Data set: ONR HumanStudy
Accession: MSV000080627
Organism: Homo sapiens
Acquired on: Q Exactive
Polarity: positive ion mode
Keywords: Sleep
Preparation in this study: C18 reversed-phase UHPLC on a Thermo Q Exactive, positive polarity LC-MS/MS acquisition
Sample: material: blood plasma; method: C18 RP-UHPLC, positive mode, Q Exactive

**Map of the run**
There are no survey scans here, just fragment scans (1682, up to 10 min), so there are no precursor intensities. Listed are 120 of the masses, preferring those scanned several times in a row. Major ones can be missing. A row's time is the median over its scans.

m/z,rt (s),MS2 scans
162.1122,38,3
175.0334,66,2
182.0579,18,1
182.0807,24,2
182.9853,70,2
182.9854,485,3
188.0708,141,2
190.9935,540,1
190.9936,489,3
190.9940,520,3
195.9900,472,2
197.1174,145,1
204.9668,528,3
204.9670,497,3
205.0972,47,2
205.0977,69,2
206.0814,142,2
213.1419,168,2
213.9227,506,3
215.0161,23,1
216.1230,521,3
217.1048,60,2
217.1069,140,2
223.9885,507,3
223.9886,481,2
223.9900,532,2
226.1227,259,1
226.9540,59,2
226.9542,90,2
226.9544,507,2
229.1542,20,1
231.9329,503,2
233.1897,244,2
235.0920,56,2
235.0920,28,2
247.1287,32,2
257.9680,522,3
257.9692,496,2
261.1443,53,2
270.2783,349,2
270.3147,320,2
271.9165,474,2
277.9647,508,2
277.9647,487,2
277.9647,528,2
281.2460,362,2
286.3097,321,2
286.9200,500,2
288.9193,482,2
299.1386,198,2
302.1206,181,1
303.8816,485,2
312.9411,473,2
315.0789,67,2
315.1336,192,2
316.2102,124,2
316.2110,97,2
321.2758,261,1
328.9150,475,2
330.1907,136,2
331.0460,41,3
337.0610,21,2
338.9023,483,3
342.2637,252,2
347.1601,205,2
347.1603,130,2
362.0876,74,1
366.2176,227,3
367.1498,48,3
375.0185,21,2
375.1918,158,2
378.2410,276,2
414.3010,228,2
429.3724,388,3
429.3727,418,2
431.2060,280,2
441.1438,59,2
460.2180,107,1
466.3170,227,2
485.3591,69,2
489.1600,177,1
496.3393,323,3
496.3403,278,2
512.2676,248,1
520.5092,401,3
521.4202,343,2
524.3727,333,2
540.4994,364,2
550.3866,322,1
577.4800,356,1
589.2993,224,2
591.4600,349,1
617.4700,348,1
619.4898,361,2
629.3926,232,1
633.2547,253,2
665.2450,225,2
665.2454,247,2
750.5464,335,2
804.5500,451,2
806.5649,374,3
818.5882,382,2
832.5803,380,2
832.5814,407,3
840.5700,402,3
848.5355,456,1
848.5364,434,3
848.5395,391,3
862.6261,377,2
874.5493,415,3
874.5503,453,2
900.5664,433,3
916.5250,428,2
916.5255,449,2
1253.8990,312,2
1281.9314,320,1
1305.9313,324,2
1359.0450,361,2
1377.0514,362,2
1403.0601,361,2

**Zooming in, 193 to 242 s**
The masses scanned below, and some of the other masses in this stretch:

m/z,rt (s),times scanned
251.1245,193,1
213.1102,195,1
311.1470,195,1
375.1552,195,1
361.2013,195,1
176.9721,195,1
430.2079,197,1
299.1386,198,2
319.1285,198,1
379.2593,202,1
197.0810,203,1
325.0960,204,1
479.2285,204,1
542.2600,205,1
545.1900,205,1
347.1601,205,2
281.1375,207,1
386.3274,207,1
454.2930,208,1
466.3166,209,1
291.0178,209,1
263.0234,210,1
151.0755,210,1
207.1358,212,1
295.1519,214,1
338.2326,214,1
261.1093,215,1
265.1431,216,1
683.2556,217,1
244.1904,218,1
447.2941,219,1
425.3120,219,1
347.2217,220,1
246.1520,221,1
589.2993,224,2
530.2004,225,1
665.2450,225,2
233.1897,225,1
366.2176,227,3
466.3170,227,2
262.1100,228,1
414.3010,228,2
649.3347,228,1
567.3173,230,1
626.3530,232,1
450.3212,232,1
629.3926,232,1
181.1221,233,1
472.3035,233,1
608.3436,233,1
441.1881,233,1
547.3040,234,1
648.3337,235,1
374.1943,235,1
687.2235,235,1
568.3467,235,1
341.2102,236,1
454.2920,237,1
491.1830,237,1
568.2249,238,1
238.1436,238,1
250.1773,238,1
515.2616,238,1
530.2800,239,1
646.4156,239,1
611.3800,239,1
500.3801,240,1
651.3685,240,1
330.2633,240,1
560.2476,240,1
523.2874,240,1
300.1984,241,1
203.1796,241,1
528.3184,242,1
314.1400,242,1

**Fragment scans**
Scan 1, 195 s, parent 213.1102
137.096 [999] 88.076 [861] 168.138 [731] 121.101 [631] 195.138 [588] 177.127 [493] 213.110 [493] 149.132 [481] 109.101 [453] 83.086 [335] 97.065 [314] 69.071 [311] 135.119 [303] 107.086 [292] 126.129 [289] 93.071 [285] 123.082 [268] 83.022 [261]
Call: Low-mass fragments fit 109.101 C8H13+, 88.076 C4H10NO+, 83.086 C6H11+, 69.071 C5H9+.

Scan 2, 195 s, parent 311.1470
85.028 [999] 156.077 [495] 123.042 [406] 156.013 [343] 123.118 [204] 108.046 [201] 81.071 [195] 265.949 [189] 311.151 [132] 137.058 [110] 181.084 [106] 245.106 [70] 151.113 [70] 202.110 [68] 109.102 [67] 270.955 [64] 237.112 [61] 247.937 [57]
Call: Low-mass fragments fit 85.028 C4H5O2+, 81.071 C6H9+.

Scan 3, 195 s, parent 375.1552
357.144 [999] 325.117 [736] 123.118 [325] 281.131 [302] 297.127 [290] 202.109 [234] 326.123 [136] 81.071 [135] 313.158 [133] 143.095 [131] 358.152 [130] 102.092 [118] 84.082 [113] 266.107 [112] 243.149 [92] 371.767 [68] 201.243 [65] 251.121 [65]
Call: Neutral losses: H2O to 357.144. Low-mass fragments fit 102.092 C5H12NO+, 84.082 C5H10N+, 81.071 C6H9+.

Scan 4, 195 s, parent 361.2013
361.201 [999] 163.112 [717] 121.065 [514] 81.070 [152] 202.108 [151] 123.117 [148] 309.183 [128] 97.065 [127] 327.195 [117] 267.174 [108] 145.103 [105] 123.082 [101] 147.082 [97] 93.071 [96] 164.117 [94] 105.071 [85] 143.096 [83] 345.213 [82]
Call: [M+H]+ of C21H28O5; best candidate, uncertain: Cortisone, CC12CCC(=O)C=C1CCC1C2C(=O)CC2(C)C1CCC2(O)C(=O)CO.
Structure candidates for C21H28O5 [M+H]+, most likely first: Cortisone, CC12CCC(=O)C=C1CCC1C2C(=O)CC2(C)C1CCC2(O)C(=O)CO, p=55%; aldosterone hemiacetal, CC12CCC(=O)C=C1CCC1C2C2CC3(C(O)O2)C(C(=O)CO)CCC13, p=7%; Cinerin ii, CC=CCC1=C(C)C(OC(=O)C2C(C=C(C)C(=O)OC)C2(C)C)CC1=O, p=4%; CC12CCC(=O)C=C1CCC1C2C(=O)CC2(CO)C(C(=O)CO)CCC12 (in silico), p=3%; none of these, p=31%
Peak formulas, by exact mass: 361.201 precursor; 267.174 C19H23O+ (loss of C2H6O4); 163.112 C11H15O+; 123.117 C9H15+; 121.065 C8H9O+; 97.065 C6H9O+; 93.071 C7H9+; 81.070 C6H9+

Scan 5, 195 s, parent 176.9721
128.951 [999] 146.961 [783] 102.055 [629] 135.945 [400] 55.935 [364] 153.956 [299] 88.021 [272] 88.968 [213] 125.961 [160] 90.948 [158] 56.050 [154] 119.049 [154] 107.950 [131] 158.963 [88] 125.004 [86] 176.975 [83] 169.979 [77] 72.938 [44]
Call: Reads as inorganic or metal-containing ion.

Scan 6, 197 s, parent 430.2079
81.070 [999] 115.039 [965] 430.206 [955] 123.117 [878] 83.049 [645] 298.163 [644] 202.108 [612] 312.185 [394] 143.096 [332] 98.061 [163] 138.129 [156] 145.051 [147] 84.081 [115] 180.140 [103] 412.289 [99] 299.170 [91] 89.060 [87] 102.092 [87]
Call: Low-mass fragments fit 123.117 C9H15+, 115.039 C5H7O3+, 102.092 C5H12NO+, 98.061 C5H8NO+, 89.060 C4H9O2+, 84.081 C5H10N+, 81.070 C6H9+.

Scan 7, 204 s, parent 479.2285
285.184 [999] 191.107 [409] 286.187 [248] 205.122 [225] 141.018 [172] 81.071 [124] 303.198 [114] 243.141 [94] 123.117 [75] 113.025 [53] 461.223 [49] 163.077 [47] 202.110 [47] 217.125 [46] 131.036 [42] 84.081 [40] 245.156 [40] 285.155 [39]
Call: Ion formula C25H35O9+; adduct and structure open.
Peak formulas, by exact mass: 285.184 C19H25O2+; 205.122 C13H17O2+; 191.107 C12H15O2+; 141.018 C6H5O4+; 123.117 C9H15+; 81.071 C6H9+

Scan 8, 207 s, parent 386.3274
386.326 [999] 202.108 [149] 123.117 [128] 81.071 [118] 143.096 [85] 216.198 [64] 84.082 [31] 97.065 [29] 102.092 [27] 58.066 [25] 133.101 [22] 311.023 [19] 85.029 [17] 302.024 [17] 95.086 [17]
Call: Candidate ion formulas, none certain: C22H44NO4+, score 0.66. Assuming C22H44NO4+: fragment formulas: 202.108 C9H16NO4+, 133.101 C10H13+, 123.117 C9H15+, 102.092 C5H12NO+, 97.065 C6H9O+, 95.086 C7H11+, 85.029 C4H5O2+, 84.082 C5H10N+, 81.071 C6H9+, 58.066 C3H8N+.

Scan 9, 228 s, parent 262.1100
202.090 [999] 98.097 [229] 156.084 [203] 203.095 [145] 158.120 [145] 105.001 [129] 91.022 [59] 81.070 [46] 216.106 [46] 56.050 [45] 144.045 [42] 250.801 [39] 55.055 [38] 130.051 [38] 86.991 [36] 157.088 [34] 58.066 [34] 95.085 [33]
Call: C11H20NO4S+; most likely C11H19NO4S as [M+H]+. No structure assigned. Class: Carboxylic acids and derivatives.
Peak formulas, by exact mass: 216.106 C10H18NO2S+ (loss of CH2O2); 202.090 C9H16NO2S+ (loss of C2H4O2); 156.084 C8H14NS+; 98.097 C6H12N+; 91.022 C3H7OS+; 81.070 C6H9+; 56.050 C3H6N+

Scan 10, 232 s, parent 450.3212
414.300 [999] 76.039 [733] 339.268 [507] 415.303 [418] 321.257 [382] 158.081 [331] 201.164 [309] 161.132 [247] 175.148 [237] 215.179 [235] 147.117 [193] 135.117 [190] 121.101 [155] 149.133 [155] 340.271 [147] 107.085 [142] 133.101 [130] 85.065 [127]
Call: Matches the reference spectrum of Glycoursodeoxycholic acid. Formula C26H43NO5, ion [M+H]+, structure CC(CCC(=O)NCC(=O)O)C1CCC2C3C(O)CC4CC(O)CCC4(C)C3CCC12C.
Peak formulas, by exact mass: 414.300 C26H40NO3+ (loss of 2 H2O); 339.268 C24H35O+; 321.257 C24H33+; 215.179 C16H23+; 201.164 C15H21+; 175.148 C13H19+; 161.132 C12H17+; 158.081 C7H12NO3+; 149.133 C11H17+; 147.117 C11H15+; 135.117 C10H15+; 133.101 C10H13+; 121.101 C9H13+; 107.085 C8H11+; 85.065 C5H9O+; 76.039 C2H6NO2+

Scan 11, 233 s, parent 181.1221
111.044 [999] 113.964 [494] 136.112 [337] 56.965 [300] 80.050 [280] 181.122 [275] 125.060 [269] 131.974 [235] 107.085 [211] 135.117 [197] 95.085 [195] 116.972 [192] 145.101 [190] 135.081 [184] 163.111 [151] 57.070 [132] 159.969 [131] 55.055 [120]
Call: C11H17O2+; most likely C11H16O2 as [M+H]+. No structure assigned.
Peak formulas, by exact mass: 181.122 precursor; 163.111 C11H15O+ (loss of H2O); 145.101 C11H13+ (loss of 2 H2O); 135.117 C10H15+ (loss of CH2O2); 135.081 C9H11O+ (loss of C2H6O); 125.060 C7H9O2+ (loss of C4H8); 111.044 C6H7O2+ (loss of C5H10); 107.085 C8H11+ (loss of C3H6O2); 95.085 C7H11+ (loss of C4H6O2); 57.070 C4H9+; 55.055 C4H7+

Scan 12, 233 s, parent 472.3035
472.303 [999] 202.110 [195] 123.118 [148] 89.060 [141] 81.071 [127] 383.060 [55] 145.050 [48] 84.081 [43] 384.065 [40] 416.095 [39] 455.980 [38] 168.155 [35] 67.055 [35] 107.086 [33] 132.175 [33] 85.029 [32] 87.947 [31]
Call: Appears at about the same time as scan 10, and together they fit one molecule, C26H43NO5, as [M+H]+ there and [M+Na]+ here. The ion is then C26H43NNaO5+.

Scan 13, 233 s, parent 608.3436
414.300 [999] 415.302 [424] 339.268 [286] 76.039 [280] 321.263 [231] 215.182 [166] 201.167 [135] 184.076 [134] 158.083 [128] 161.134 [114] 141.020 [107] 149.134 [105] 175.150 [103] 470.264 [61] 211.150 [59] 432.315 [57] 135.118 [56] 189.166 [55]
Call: Best ion formula, uncertain: C32H50NO10+. This ion alone may not settle the call.
Peak formulas, by exact mass: 414.300 C26H40NO3+; 339.268 C24H35O+; 321.263 C17H37O5+; 184.076 C12H10NO+; 76.039 C2H6NO2+

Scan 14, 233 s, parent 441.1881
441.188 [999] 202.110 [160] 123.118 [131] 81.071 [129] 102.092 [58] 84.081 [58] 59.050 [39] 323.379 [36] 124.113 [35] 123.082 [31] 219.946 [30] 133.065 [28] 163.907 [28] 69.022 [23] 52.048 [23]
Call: Low-mass fragments fit 102.092 C5H12NO+, 84.081 C5H10N+, 81.071 C6H9+, 59.050 C3H7O+. Often a marker: 84.081 (lysine or pipecolate immonium); isomers are possible.

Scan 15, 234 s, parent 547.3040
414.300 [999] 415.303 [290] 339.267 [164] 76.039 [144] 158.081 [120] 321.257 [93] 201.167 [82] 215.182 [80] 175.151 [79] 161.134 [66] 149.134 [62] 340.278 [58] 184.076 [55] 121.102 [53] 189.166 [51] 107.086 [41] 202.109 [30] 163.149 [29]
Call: Ion formula C26H47N2O8S+; adduct and structure open.

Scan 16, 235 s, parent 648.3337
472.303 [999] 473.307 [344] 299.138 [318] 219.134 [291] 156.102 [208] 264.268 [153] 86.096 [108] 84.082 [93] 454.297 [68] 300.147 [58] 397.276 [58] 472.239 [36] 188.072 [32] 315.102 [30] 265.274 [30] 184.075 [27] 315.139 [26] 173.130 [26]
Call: C32H51NNaO11+; most likely C32H51NO11 as [M+Na]+. No structure assigned. Class: Steroids and steroid derivatives. A better scan would help confirm this.
Structure candidates for C32H51NO11 [M+Na]+, most likely first: Glycochenodeoxycholic acid 3-glucuronide, CC(CCC(=O)NCC(=O)O)C1CCC2C3C(O)CC4CC(OC5OC(C(=O)O)C(O)C(O)C5O)CCC4(C)C3CCC12C, p=11%; CC(CCC(=O)NCC(=O)O)C1CCC2C3CCC4CC(OC5OC(C(=O)O)C(O)C(O)C5O)CCC4(C)C3CC(O)C12C (in silico), p=8%; none of these, p=81%
Peak formulas, by exact mass: 472.303 C26H43NNaO5+; 454.297 C28H40NO4+; 299.138 C14H21NO6+•; 264.268 C18H34N+; 156.102 C8H14NO2+; 86.096 C5H12N+; 84.082 C5H10N+

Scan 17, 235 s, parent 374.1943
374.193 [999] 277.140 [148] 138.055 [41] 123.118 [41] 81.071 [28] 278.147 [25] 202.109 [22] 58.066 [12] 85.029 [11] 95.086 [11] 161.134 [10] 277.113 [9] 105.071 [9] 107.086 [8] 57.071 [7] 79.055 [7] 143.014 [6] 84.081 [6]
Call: C19H29NNaO5+; most likely C19H29NO5 as [M+Na]+. No structure assigned. Class: Carboxylic acids and derivatives.
Peak formulas, by exact mass: 374.193 precursor; 277.140 C14H22NaO4+ (loss of C5H7NO); 138.055 C7H8NO2+; 105.071 C8H9+; 95.086 C7H11+; 85.029 C4H5O2+; 84.081 C5H10N+; 81.071 C6H9+; 79.055 C6H7+; 58.066 C3H8N+; 57.071 C4H9+

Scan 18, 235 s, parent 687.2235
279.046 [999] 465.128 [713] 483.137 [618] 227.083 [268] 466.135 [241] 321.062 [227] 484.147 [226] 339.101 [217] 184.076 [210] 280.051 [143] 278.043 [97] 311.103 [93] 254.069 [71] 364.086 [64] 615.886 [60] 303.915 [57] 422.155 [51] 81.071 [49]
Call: Neutral losses: C8H13NO5 to 484.147. Candidate ion formulas, none certain: C29H39N2O17+, score 0.44.

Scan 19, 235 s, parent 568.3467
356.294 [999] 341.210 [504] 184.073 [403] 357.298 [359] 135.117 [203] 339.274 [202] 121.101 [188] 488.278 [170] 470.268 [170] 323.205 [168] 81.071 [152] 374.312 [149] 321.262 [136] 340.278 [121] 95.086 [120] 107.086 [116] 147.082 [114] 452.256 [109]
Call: Low-mass fragments fit 135.117 C10H15+, 121.101 C9H13+, 107.086 C8H11+, 95.086 C7H11+, 81.071 C6H9+.

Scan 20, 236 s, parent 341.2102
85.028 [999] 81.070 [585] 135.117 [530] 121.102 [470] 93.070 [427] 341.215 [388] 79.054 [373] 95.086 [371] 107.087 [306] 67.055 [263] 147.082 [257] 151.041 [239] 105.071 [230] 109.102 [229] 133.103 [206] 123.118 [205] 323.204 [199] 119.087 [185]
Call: Low-mass fragments fit 135.117 C10H15+, 95.086 C7H11+, 93.070 C7H9+, 85.028 C4H5O2+, 81.070 C6H9+, 79.054 C6H7+, 67.055 C5H7+.

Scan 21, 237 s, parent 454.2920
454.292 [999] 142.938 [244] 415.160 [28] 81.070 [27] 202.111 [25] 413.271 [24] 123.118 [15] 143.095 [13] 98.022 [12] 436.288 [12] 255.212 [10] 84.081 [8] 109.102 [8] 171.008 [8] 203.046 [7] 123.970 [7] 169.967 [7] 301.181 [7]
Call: Ion formula C26H41NNaO4+; adduct and structure open. This ion alone may not settle the call.

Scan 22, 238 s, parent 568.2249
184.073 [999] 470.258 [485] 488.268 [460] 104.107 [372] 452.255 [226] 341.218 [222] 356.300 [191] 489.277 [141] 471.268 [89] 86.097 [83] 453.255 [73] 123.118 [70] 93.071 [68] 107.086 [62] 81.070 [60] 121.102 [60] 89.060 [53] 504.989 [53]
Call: Neutral losses: SO3 to 488.268. Low-mass fragments fit 121.102 C9H13+, 107.086 C8H11+, 104.107 C5H14NO+, 93.071 C7H9+, 89.060 C4H9O2+, 86.097 C5H12N+, 81.070 C6H9+. Often a marker: 104.107 (choline); isomers are possible.

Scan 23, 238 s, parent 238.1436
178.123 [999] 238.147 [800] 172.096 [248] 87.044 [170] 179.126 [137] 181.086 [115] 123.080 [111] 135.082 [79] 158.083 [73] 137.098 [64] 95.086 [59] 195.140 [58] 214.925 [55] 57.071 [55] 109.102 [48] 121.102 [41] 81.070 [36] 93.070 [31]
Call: Neutral losses: C2H4O2 to 178.123. Candidate ion formulas, none certain: C13H20NO3+, score 0.61. Top candidate: [M+H]+ of C13H19NO3. Assuming C13H20NO3+: fragments: 181.086 C10H13O3+, 178.123 C11H16NO+, 172.096 C8H14NO3+, 123.080 C8H11O+, 121.102 C9H13+, 109.102 C8H13+, 95.086 C7H11+, 87.044 C4H7O2+, 57.071 C4H9+.

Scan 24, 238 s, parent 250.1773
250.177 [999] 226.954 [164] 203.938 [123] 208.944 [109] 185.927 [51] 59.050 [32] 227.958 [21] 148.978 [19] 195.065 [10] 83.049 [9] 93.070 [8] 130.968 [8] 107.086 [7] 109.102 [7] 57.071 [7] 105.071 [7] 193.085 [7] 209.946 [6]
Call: Ion formula C13H25NNaO2+; adduct and structure open. This ion alone may not settle the call.

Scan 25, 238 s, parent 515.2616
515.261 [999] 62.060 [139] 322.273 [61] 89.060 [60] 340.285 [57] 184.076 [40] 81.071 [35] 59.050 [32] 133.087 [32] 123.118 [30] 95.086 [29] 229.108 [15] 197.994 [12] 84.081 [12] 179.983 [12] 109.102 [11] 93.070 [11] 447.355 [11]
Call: Best ion formula, uncertain: C29H39O8+. A better scan would help confirm this.

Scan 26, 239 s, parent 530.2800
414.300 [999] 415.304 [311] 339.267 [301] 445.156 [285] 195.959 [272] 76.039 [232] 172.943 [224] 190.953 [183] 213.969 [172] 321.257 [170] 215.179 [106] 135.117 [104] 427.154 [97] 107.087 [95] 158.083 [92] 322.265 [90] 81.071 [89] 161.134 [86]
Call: Best ion formula, uncertain: C26H44NO8S+.

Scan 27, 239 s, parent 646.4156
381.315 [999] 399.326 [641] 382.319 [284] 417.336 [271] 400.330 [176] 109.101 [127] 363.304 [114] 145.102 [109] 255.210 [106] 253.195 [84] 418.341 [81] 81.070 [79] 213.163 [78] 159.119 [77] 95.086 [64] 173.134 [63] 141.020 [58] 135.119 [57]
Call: C33H60NO11+; most likely C33H56O11 as [M+NH4]+. No structure assigned.

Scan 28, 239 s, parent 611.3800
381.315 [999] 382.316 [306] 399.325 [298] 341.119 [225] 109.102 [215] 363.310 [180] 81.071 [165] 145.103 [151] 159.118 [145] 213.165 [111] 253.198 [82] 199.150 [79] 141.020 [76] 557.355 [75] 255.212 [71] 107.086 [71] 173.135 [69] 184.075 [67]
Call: Comes out with scan 27, and together they fit one molecule, C33H56O11, as [M+NH4]+ there and [M+H-H2O]+ here. That would make the ion C33H55O10+.
Peak formulas, by exact mass: 399.325 C27H43O2+; 381.315 C27H41O+; 363.310 C20H43O5+; 213.165 C16H21+; 107.086 C8H11+; 81.071 C6H9+

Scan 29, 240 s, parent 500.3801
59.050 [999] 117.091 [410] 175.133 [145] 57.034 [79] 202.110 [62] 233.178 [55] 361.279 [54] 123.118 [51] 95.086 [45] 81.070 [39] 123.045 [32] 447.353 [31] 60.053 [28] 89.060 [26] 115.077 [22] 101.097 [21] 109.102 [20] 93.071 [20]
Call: [M+NH4]+ of C24H50O9, probably PPG (8), CC(O)COC(C)COC(C)COC(C)COC(C)COC(C)COC(C)COC(C)CO. Class: Organooxygen compounds.
Structure candidates for C24H50O9 [M+NH4]+, most likely first: PPG (8), CC(O)COC(C)COC(C)COC(C)COC(C)COC(C)COC(C)COC(C)CO, p=70%; CC(O)COC(C)COC(C)COC(C)COCC(C)OCC(C)OCC(C)OCC(C)O, p=6%; none of these, p=24%
Peak formulas, by exact mass: 175.133 C9H19O3+; 117.091 C6H13O2+; 95.086 C7H11+; 59.050 C3H7O+; 57.034 C3H5O+

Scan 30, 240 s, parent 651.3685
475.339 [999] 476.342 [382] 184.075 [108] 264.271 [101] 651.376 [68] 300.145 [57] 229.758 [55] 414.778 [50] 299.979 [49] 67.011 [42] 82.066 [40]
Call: Comes out with scan 27, and together they fit one molecule, C33H56O11, as [M+NH4]+ there and [M+Na]+ here. The ion is then C33H56NaO11+.
Peak formulas, by exact mass: 651.376 precursor; 475.339 C27H48NaO5+

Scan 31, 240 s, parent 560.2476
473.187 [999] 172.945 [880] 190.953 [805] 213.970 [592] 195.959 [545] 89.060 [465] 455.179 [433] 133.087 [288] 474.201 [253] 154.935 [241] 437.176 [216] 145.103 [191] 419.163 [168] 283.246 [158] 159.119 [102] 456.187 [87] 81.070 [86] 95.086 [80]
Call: Low-mass fragments fit 95.086 C7H11+, 89.060 C4H9O2+, 81.070 C6H9+. Often a marker: 89.060 (polyethylene glycol unit); isomers are possible.

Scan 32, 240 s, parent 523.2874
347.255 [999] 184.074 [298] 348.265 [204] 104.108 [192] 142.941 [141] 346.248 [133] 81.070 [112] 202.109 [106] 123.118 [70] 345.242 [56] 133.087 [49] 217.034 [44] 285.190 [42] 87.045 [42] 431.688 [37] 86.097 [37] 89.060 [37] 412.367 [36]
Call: C26H44NaO9+; most likely C26H44O9 as [M+Na]+. No structure assigned. A better scan would help confirm this.
Peak formulas, by exact mass: 347.255 C20H36NaO3+; 345.242 C22H33O3+; 217.034 C8H9O7+; 133.087 C6H13O3+; 123.118 C9H15+; 87.045 C4H7O2+; 81.070 C6H9+

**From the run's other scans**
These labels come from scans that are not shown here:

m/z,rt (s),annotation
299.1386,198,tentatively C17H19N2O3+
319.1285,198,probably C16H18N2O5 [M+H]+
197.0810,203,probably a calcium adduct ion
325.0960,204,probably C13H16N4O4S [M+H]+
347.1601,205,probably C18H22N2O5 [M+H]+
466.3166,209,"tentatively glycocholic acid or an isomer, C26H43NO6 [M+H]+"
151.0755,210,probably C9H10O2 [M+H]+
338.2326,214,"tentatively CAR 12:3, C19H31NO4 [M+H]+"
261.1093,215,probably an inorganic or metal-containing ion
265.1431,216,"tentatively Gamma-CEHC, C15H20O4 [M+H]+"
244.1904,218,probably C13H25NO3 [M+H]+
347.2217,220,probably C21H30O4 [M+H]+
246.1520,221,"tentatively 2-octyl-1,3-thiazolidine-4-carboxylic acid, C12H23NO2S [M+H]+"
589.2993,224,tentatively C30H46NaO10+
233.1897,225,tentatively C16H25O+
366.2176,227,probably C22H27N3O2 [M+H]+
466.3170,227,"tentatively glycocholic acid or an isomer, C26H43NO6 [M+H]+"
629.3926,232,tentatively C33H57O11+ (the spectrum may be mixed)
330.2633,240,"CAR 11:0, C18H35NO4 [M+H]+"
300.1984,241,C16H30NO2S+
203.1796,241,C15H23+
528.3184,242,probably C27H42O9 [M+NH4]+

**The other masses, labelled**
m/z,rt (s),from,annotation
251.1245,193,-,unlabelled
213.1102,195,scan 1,unlabelled
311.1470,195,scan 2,unlabelled
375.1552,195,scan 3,unlabelled
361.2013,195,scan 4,"tentatively Cortisone, C21H28O5 [M+H]+"
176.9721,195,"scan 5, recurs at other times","probably an inorganic or metal-containing ion (perhaps background, or a peak's tail)"
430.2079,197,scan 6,unlabelled
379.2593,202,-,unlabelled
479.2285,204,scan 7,C25H35O9+
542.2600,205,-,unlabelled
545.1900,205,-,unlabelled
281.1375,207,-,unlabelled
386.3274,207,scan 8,unlabelled
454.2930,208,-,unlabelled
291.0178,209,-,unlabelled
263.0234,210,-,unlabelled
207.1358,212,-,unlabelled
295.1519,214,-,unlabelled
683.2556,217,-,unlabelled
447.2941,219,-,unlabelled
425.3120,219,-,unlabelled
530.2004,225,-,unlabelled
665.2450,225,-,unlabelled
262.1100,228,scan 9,probably C11H19NO4S [M+H]+
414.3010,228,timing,probably [M+H-2H2O]+ of the molecule that gives 450.3212 (putatively Glycoursodeoxycholic acid)
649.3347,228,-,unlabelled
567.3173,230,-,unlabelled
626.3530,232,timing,probably [M+H]+ of the molecule that gives 648.3337 (C32H51NO11)
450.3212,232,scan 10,"putatively Glycoursodeoxycholic acid, C26H43NO5 [M+H]+"
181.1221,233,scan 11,probably C11H16O2 [M+H]+
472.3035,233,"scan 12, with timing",probably [M+Na]+ of the molecule that gives 450.3212 (putatively Glycoursodeoxycholic acid)
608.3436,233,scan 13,tentatively C32H50NO10+
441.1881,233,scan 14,unlabelled
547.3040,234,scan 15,probably C26H47N2O8S+
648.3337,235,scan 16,probably C32H51NO11 [M+Na]+
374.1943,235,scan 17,probably C19H29NO5 [M+Na]+
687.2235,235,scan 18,unlabelled
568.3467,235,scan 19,unlabelled
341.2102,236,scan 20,unlabelled
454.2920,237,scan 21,probably C26H41NNaO4+
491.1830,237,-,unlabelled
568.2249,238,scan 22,unlabelled
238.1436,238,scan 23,unlabelled
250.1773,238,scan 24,probably C13H25NNaO2+
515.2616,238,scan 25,tentatively C29H39O8+
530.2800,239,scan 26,tentatively C26H44NO8S+
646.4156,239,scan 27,probably C33H56O11 [M+NH4]+
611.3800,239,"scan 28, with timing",probably [M+H-H2O]+ of the molecule that gives 646.4156 (C33H56O11)
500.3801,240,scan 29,"likely PPG (8), C24H50O9 [M+NH4]+, usually a lab contaminant"
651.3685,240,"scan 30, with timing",probably [M+Na]+ of the molecule that gives 646.4156 (C33H56O11)
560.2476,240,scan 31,unlabelled
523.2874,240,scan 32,probably C26H44O9 [M+Na]+
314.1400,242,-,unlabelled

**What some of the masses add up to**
- At 232 s, 3 masses probably come from one molecule, putatively Glycoursodeoxycholic acid (C26H43NO5): 450.3212 [M+H]+, 472.3035 [M+Na]+ and 414.3010 [M+H-2H2O]+.
- At 235 s, 2 masses probably come from one molecule, C32H51NO11: 648.3337 [M+Na]+ and 626.3530 [M+H]+.
- At 239 s, 3 masses probably come from one molecule, C33H56O11: 646.4156 [M+NH4]+, 651.3685 [M+Na]+ and 611.3800 [M+H-H2O]+.